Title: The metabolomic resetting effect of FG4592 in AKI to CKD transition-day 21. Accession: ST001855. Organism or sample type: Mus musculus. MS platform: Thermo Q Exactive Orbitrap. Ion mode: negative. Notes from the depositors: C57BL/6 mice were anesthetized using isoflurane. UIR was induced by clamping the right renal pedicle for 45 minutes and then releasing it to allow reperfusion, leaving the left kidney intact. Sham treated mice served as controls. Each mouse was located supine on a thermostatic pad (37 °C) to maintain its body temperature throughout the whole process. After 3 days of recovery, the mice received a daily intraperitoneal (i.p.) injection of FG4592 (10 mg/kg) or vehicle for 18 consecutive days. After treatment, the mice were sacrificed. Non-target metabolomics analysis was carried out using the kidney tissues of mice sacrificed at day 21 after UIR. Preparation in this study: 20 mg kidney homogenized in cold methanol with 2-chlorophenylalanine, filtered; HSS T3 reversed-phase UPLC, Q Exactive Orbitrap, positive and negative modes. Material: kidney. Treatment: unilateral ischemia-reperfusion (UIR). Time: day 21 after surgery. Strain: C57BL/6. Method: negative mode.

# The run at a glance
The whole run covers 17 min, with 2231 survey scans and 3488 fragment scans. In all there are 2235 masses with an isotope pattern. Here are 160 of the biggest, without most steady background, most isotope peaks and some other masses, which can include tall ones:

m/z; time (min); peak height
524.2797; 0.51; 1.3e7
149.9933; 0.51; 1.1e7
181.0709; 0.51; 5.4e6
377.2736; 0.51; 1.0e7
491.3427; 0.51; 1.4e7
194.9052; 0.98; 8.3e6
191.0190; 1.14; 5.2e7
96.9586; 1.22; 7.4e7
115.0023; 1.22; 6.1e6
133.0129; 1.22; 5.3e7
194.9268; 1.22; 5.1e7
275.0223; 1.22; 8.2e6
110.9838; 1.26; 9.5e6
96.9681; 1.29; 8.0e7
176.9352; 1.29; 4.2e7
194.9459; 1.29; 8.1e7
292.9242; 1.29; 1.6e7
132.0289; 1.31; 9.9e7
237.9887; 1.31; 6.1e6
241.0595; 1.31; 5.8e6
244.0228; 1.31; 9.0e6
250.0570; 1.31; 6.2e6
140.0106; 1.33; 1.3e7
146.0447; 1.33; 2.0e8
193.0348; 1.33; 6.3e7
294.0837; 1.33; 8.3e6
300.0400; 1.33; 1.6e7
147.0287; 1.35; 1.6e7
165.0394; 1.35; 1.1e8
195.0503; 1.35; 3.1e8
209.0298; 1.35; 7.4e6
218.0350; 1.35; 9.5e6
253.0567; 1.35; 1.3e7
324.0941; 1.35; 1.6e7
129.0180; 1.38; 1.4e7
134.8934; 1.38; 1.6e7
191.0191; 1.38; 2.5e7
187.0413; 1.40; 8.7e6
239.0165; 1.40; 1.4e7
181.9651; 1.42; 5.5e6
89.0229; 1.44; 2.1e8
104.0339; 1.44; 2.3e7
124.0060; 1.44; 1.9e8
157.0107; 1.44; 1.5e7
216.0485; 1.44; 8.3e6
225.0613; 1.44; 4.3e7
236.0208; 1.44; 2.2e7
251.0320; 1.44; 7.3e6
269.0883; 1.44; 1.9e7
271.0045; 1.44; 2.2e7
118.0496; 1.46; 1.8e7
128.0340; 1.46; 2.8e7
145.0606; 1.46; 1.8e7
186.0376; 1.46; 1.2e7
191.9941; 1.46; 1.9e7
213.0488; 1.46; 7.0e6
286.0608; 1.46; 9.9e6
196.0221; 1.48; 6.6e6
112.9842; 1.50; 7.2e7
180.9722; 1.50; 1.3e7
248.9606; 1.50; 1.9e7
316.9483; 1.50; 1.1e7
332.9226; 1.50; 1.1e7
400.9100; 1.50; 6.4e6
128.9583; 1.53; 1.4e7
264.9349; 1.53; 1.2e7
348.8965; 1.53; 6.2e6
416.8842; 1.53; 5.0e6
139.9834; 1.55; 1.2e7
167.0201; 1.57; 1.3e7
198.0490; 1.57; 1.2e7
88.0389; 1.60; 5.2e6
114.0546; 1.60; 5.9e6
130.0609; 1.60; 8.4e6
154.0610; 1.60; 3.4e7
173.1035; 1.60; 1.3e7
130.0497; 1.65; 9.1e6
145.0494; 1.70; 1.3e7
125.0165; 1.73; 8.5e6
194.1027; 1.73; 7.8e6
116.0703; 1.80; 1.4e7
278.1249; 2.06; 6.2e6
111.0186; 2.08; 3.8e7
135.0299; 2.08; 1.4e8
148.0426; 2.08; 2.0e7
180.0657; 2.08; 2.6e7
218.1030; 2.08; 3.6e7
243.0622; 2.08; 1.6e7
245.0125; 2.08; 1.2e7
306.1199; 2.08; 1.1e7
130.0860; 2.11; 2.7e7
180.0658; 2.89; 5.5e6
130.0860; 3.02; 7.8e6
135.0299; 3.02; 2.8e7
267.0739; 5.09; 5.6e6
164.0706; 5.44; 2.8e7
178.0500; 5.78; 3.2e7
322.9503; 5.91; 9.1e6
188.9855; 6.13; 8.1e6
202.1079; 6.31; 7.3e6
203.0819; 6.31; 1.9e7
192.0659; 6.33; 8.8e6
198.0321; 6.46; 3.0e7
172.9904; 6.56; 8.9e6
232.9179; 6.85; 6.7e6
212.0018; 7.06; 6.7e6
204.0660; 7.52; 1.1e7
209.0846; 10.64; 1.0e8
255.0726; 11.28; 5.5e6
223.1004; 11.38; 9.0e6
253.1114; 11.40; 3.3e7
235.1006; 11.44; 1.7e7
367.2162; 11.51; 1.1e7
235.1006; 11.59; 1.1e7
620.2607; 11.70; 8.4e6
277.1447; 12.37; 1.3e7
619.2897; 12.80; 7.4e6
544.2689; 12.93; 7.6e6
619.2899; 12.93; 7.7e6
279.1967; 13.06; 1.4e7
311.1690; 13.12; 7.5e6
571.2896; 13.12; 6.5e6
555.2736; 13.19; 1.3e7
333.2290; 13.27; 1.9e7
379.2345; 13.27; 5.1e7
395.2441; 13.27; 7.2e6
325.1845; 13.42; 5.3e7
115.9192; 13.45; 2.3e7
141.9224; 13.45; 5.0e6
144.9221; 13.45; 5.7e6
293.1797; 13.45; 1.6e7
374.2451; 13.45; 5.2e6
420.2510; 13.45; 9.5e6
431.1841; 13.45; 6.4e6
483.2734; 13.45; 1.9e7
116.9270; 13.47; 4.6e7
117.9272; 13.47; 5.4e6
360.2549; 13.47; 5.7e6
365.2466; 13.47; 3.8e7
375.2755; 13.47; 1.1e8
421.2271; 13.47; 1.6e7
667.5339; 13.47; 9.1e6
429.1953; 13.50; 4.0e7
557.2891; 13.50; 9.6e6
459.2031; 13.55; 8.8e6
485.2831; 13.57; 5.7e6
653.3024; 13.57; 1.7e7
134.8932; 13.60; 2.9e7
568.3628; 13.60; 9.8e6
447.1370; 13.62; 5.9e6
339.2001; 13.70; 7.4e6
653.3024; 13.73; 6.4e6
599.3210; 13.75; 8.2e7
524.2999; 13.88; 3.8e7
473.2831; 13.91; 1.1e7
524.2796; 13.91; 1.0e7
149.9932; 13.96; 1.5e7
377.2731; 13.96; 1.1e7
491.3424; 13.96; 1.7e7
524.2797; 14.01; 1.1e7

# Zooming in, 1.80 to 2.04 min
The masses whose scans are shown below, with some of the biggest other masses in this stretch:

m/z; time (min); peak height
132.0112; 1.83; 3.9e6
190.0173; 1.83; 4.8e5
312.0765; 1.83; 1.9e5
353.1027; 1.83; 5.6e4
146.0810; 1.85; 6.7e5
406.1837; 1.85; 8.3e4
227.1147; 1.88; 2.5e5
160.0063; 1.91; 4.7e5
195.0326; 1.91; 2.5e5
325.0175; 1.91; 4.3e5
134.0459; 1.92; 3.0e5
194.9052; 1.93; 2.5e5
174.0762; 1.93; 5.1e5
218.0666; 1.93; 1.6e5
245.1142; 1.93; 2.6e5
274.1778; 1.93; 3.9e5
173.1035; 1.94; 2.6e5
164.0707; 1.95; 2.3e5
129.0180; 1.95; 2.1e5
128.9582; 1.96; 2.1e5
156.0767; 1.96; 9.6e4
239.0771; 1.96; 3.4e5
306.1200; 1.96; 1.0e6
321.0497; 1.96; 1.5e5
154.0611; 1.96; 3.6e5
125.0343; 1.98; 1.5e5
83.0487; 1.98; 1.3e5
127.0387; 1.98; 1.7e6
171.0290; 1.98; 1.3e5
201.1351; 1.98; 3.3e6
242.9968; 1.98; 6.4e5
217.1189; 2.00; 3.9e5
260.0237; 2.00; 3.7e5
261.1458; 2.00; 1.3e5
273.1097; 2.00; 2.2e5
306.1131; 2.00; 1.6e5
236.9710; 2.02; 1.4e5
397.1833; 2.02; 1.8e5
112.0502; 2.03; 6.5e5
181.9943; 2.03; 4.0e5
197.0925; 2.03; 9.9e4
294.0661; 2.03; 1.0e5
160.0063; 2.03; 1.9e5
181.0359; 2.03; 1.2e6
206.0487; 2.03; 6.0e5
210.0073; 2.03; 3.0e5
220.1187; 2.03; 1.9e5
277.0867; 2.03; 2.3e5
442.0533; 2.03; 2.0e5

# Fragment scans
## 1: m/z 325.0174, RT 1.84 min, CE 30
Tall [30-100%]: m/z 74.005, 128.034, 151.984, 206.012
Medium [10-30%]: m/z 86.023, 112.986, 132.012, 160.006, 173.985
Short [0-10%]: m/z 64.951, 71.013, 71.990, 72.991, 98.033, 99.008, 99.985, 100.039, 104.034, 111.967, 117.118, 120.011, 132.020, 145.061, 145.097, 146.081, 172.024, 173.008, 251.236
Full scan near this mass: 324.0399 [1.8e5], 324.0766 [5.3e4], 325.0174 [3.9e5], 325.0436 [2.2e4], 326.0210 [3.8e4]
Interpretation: Ion C9H13N2O7S2-, likely [M-H]- of C9H14N2O7S2; structure open. Class: Carboxylic acids and derivatives.
Ranked candidates for C9H14N2O7S2 [M-H]-: COC(=O)C(=O)NC(CSSCC(N)C(=O)O)C(=O)O (in silico), p=0.13; COC(=O)C(CSSCC(N)C(=O)O)NC(=O)C(=O)O (in silico), p=0.03; something else, p=0.84
Fragment ions: 64.951: HS2-; 74.005: C2H4NS-; 86.023: C3H4NO2-; 100.039: C4H6NO2-; 104.034: C3H6NO3-; 112.986: C4HO4-; 128.034: C5H6NO3-; 132.012: C4H6NO2S-; 160.006: C5H6NO3S-; 173.985: C5H4NO4S-; 206.012: C6H8NO5S-

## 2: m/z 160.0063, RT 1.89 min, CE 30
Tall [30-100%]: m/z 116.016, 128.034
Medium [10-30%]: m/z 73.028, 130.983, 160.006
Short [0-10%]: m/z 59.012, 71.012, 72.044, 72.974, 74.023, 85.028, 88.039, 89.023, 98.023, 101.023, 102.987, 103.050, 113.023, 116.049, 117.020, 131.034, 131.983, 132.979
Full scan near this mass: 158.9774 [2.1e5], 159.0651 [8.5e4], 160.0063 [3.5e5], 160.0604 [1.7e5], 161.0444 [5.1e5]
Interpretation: Appears at about the same time as scan 1, whose fragments include this mass, so it may be a piece formed before the scan. Without that clue: Composition C5H6NO3S-; not identified further. This ion alone may not settle the call.
Fragment ions: 59.012: C2H3O2-; 71.012: C3H3O2-; 73.028: C3H5O2-; 85.028: C4H5O2-; 101.023: C4H5O3-; 113.023: C5H5O3-; 116.016: C4H6NOS-; 128.034: C5H6NO3-; 160.006: precursor

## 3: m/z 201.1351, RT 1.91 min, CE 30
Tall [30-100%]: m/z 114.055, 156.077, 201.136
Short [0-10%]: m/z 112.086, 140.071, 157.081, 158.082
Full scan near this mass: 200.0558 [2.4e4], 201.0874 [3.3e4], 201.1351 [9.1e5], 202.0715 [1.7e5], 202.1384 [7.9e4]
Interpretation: Ion C8H17N4O2-, likely [M-H]- of C8H18N4O2; structure open. Class: Carboxylic acids and derivatives.
Ranked candidates for C8H18N4O2 [M-H]-: N,N-dimethylarginine, [H]N=C(NCCCC(N)C(=O)O)N(C)C, p=0.14; something else, p=0.86
Fragment ions: 114.055: C5H8NO2-; 156.077: C6H10N3O2-; 201.136: precursor

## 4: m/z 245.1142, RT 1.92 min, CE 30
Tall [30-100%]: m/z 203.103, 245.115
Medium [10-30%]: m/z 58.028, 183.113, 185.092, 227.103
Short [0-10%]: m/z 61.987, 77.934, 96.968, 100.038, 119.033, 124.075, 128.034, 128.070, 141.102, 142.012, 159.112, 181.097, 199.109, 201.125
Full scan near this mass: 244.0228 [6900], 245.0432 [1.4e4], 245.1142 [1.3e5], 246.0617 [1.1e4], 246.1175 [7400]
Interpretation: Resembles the [M-H]- spectrum of Aceglutamide (CC(=O)NC(CCC(N)=O)C(=O)O, m/z 187.0724); the precursor differs by +C3H6O. Likely C10H18N2O5, observed as [M-H]-. Treat the relationship as a lead only.
Fragment ions: 58.028: C2H4NO-; 100.038: C4H6NO2-; 124.075: C7H10NO-; 128.034: C5H6NO3-; 141.102: C7H13N2O-; 159.112: C7H15N2O2-; 183.113: C9H15N2O2-; 185.092: C8H13N2O3-; 203.103: C8H15N2O4-; 227.103: C10H15N2O4-

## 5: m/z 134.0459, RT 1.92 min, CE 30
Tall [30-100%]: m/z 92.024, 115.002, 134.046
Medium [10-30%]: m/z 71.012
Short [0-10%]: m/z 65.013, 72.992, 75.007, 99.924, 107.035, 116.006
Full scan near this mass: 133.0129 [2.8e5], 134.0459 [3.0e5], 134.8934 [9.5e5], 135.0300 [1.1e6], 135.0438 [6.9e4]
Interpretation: Composition C5H4N5-; not identified further.
Fragment ions: 92.024: C4H2N3-; 107.035: C4H3N4-; 134.046: precursor

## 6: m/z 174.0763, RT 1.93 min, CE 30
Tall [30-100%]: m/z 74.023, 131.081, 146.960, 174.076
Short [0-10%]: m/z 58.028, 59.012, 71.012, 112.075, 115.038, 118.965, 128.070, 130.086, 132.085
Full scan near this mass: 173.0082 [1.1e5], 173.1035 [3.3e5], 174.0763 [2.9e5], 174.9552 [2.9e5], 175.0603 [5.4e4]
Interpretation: Composition C7H12NO4-; not identified further.

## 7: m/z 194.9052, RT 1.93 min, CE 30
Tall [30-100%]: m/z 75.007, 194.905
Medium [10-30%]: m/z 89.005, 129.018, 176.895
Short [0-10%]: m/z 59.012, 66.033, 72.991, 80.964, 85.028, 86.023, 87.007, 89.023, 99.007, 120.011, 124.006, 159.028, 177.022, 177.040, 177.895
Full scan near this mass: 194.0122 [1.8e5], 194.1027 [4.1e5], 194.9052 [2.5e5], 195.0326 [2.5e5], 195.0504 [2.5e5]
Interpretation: No confident formula. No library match. The spectrum may be mixed.

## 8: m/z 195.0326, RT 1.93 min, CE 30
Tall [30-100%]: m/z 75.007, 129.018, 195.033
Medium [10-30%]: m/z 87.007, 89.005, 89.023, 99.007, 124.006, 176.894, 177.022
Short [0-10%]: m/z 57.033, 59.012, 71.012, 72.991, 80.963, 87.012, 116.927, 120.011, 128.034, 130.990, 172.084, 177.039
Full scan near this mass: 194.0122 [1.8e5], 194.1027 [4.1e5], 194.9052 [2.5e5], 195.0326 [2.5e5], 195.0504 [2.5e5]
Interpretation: Ion C6H11O5S-, likely [M-H]- of C6H12O5S; structure open.
Ranked candidates for C6H12O5S [M-H]-: CSCC(O)C(O)C(O)C(=O)O (in silico), p=0.17; 6-methylsulfanyloxane-2,3,4,5-tetrol, CSC1OC(O)C(O)C(O)C1O, p=0.04; S-methyl (2R,3R,4R)-2,3,4,5-tetrahydroxypentanethioate, CSC(=O)C(O)C(O)C(O)CO, p=0.04; something else, p=0.75
Fragment ions: 59.012: C2H3O2-; 72.991: C2HO3-; 75.007: C2H3O3-; 80.963: HO3S-; 87.007: C3H3O3-; 89.005: C3H5OS-; 89.023: C3H5O3-; 99.007: C4H3O3-; 129.018: C5H5O4-; 177.022: C6H9O4S-; 195.033: precursor

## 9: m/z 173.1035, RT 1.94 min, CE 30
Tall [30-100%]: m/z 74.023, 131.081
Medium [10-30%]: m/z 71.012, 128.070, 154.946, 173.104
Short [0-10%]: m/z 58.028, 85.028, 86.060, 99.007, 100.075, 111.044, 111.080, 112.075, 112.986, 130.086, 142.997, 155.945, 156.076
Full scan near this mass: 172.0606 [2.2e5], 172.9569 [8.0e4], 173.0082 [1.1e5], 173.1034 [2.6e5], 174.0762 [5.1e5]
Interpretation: Ion C6H13N4O2-, likely [M-H]- of C6H14N4O2; structure open. Class: Carboxylic acids and derivatives.
Ranked candidates for C6H14N4O2 [M-H]-: Arginine, NC(N)=NCCCC(N)C(=O)O, p=0.38; 2-[3-(diaminomethylideneamino)propylamino]acetic acid, NC(N)=NCCCNCC(=O)O, p=0.18; 2-amino-4-[carbamimidoyl(methyl)amino]butanoic acid, CN(CCC(N)C(=O)O)C(=N)N, p=0.05; 2-[1-(diaminomethylideneamino)propylamino]acetic acid, CCC(N=C(N)N)NCC(=O)O, p=0.03; something else, p=0.36
Fragment ions: 71.012: C3H3O2-; 74.023: C2H4NO2-; 85.028: C4H5O2-; 86.060: C4H8NO-; 100.075: C5H10NO-; 131.081: C5H11N2O2-; 173.104: precursor

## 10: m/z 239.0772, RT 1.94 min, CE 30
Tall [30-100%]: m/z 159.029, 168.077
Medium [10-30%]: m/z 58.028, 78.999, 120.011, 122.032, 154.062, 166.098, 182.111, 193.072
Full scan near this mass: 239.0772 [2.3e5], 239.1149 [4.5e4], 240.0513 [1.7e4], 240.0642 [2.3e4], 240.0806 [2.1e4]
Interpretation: Precursor loses CH2O2 to 193.072. Formula candidates: C9H11N4O4- 0.79. Under C9H11N4O4-: peaks explained: 193.072 C8H9N4O2-, 168.077 C7H10N3O2-, 154.062 C6H8N3O2-. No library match.

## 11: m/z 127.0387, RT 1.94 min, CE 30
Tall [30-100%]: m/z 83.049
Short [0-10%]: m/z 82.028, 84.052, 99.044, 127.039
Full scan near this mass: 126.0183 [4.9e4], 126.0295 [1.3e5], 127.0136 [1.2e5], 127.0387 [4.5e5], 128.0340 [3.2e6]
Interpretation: Composition C6H7O3-; not identified further.
Fragment ions: 83.049: C5H7O-; 99.044: C5H7O2-; 127.039: precursor

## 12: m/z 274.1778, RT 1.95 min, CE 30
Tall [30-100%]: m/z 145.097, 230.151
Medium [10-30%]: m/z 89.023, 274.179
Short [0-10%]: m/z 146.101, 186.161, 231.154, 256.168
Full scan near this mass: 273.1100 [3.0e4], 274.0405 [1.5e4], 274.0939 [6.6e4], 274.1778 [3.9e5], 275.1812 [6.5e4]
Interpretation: Ion C12H24N3O4-, likely [M-H]- of C12H25N3O4; structure open. Class: Carboxylic acids and derivatives.
Fragment ions: 89.023: C3H5O3-; 145.097: C6H13N2O2-; 186.161: C9H20N3O-; 230.151: C10H20N3O3-

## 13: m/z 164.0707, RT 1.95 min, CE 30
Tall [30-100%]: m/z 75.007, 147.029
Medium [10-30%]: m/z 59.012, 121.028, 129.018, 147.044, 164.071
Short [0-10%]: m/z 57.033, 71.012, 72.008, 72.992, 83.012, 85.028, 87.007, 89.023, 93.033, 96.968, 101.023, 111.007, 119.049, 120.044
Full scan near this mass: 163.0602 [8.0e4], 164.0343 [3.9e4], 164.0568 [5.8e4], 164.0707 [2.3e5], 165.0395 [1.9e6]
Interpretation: Composition C9H10NO2-; not identified further. Much of the strong signal is not assigned to this ion.

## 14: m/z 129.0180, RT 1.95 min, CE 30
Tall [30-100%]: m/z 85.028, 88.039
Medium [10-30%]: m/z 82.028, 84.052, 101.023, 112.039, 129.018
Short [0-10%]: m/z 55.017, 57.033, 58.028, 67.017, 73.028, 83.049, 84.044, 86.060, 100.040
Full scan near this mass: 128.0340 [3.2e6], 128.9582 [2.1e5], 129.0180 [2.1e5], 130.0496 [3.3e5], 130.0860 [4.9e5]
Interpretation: Ion C5H5O4-, likely [M-H]- of C5H6O4; structure open. The spectrum may be mixed.

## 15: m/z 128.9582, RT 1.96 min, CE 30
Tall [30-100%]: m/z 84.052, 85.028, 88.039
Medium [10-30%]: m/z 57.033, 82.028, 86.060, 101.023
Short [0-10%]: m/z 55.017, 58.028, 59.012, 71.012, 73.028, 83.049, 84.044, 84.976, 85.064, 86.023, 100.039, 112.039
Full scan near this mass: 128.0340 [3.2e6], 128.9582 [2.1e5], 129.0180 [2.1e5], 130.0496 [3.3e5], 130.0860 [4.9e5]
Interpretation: No confident formula. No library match. The spectrum may be mixed.

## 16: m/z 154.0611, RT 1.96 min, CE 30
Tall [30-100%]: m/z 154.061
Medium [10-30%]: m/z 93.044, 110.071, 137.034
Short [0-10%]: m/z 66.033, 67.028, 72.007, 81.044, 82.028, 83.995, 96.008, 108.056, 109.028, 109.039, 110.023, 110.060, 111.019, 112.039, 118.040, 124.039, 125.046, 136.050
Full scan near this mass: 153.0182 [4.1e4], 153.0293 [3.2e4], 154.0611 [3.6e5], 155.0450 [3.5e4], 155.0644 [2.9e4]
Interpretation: Formula C6H9N3O2, ion [M-H]-. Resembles histidine (NC(Cc1c[nH]cn1)C(=O)O) but not peak for peak; possibly an isomer. Compound class: Organic acids and derivatives > Carboxylic acids and derivatives.
Fragment ions: 67.028: C3H3N2-; 72.007: C2H2NO2-; 81.044: C4H5N2-; 93.044: C5H5N2-; 108.056: C5H6N3-; 109.039: C5H5N2O-; 110.071: C5H8N3-; 118.040: C6H4N3-; 136.050: C6H6N3O-; 137.034: C6H5N2O2-; 154.061: precursor

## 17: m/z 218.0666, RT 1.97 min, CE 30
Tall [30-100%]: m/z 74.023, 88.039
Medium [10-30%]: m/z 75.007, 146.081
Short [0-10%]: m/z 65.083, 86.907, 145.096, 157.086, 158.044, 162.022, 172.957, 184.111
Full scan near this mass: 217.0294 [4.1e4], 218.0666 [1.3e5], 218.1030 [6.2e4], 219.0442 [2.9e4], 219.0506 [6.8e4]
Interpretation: Formula candidates: C8H12NO6- 0.81. Under C8H12NO6-: assigned product ions: 158.044 C6H8NO4-, 146.081 C6H12NO3-, 88.039 C3H6NO2-, 75.007 C2H3O3-, 74.023 C2H4NO2-. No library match.

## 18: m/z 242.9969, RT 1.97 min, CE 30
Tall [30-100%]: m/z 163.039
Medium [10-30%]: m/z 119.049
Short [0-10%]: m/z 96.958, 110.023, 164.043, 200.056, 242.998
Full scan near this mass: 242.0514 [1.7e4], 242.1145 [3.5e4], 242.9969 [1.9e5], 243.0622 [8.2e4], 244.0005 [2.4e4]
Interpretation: Ion C9H7O6S-, likely [M-H]- of C9H8O6S; structure open. Class: Cinnamic acids and derivatives.
Fragment ions: 119.049: C8H7O-; 163.039: C9H7O3-

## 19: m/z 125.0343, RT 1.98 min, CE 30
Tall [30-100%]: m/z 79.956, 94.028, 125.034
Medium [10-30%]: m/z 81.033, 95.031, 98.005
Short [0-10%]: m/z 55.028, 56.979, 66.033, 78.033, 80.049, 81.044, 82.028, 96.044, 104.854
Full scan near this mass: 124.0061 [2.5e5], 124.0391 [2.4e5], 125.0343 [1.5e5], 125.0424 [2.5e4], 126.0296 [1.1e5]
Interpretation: Best ion formula, uncertain: C5H5N2O2-.

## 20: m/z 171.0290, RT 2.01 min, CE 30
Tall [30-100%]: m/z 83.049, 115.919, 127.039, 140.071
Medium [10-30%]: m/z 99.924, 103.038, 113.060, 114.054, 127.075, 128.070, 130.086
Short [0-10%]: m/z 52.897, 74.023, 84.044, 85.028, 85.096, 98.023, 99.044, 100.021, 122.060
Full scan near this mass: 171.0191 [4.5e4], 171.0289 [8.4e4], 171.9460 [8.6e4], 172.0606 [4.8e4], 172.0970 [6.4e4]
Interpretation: Precursor loses CO2 to 127.039. No confident formula. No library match. The spectrum may be mixed.

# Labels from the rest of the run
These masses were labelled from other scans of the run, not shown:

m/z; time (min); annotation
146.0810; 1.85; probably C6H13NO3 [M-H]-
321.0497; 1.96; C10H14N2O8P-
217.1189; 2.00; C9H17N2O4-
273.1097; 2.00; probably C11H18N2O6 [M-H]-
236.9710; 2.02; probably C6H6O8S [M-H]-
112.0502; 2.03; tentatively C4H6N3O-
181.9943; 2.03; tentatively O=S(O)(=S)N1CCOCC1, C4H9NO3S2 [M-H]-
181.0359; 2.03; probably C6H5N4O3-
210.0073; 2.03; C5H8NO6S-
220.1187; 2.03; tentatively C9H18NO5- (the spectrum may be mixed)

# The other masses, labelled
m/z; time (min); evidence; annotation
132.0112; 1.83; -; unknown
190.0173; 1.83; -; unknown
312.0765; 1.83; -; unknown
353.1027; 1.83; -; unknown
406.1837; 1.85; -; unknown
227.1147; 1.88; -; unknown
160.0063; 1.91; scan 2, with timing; C5H6NO3S-, probably an in-source fragment of the molecule that gives 325.0175 (C9H14N2O7S2)
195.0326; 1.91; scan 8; probably C6H12O5S [M-H]-
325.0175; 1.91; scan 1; probably C9H14N2O7S2 [M-H]-
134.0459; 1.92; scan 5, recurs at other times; C5H4N5- (perhaps background, or a peak's tail)
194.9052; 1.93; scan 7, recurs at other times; unknown (perhaps background, or a peak's tail)
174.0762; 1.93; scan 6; probably C7H12NO4-
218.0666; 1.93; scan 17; unknown
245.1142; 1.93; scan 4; probably C10H18N2O5 [M-H]-
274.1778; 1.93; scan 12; probably C12H25N3O4 [M-H]-
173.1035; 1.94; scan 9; probably C6H14N4O2 [M-H]-
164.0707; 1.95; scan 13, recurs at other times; probably C9H10NO2- (the spectrum may be mixed) (perhaps background, or a peak's tail)
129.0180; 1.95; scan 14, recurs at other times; probably C5H6O4 [M-H]- (the spectrum may be mixed) (perhaps background, or a peak's tail)
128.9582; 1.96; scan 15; unknown
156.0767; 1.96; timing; probably an in-source fragment of the molecule that gives 201.1351 (C8H18N4O2)
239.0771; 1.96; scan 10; unknown
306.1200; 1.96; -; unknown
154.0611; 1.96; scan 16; tentatively histidine or an isomer, C6H9N3O2 [M-H]-
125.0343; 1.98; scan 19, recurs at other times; tentatively C5H5N2O2- (perhaps background, or a peak's tail)
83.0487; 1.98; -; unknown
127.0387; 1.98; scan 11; C6H7O3-
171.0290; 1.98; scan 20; unknown
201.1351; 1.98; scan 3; probably C8H18N4O2 [M-H]-
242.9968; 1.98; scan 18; probably C9H8O6S [M-H]-
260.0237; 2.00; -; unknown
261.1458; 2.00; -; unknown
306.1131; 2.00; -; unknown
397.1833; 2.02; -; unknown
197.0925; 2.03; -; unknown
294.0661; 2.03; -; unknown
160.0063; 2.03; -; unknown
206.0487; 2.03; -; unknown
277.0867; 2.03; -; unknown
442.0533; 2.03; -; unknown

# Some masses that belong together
- At 1.91 min, 2 masses probably come from one molecule, C9H14N2O7S2: 325.0175 [M-H]- and 160.0063 fragment.
- At 1.98 min, 2 masses probably come from one molecule, C8H18N4O2: 201.1351 [M-H]- and 156.0767 fragment.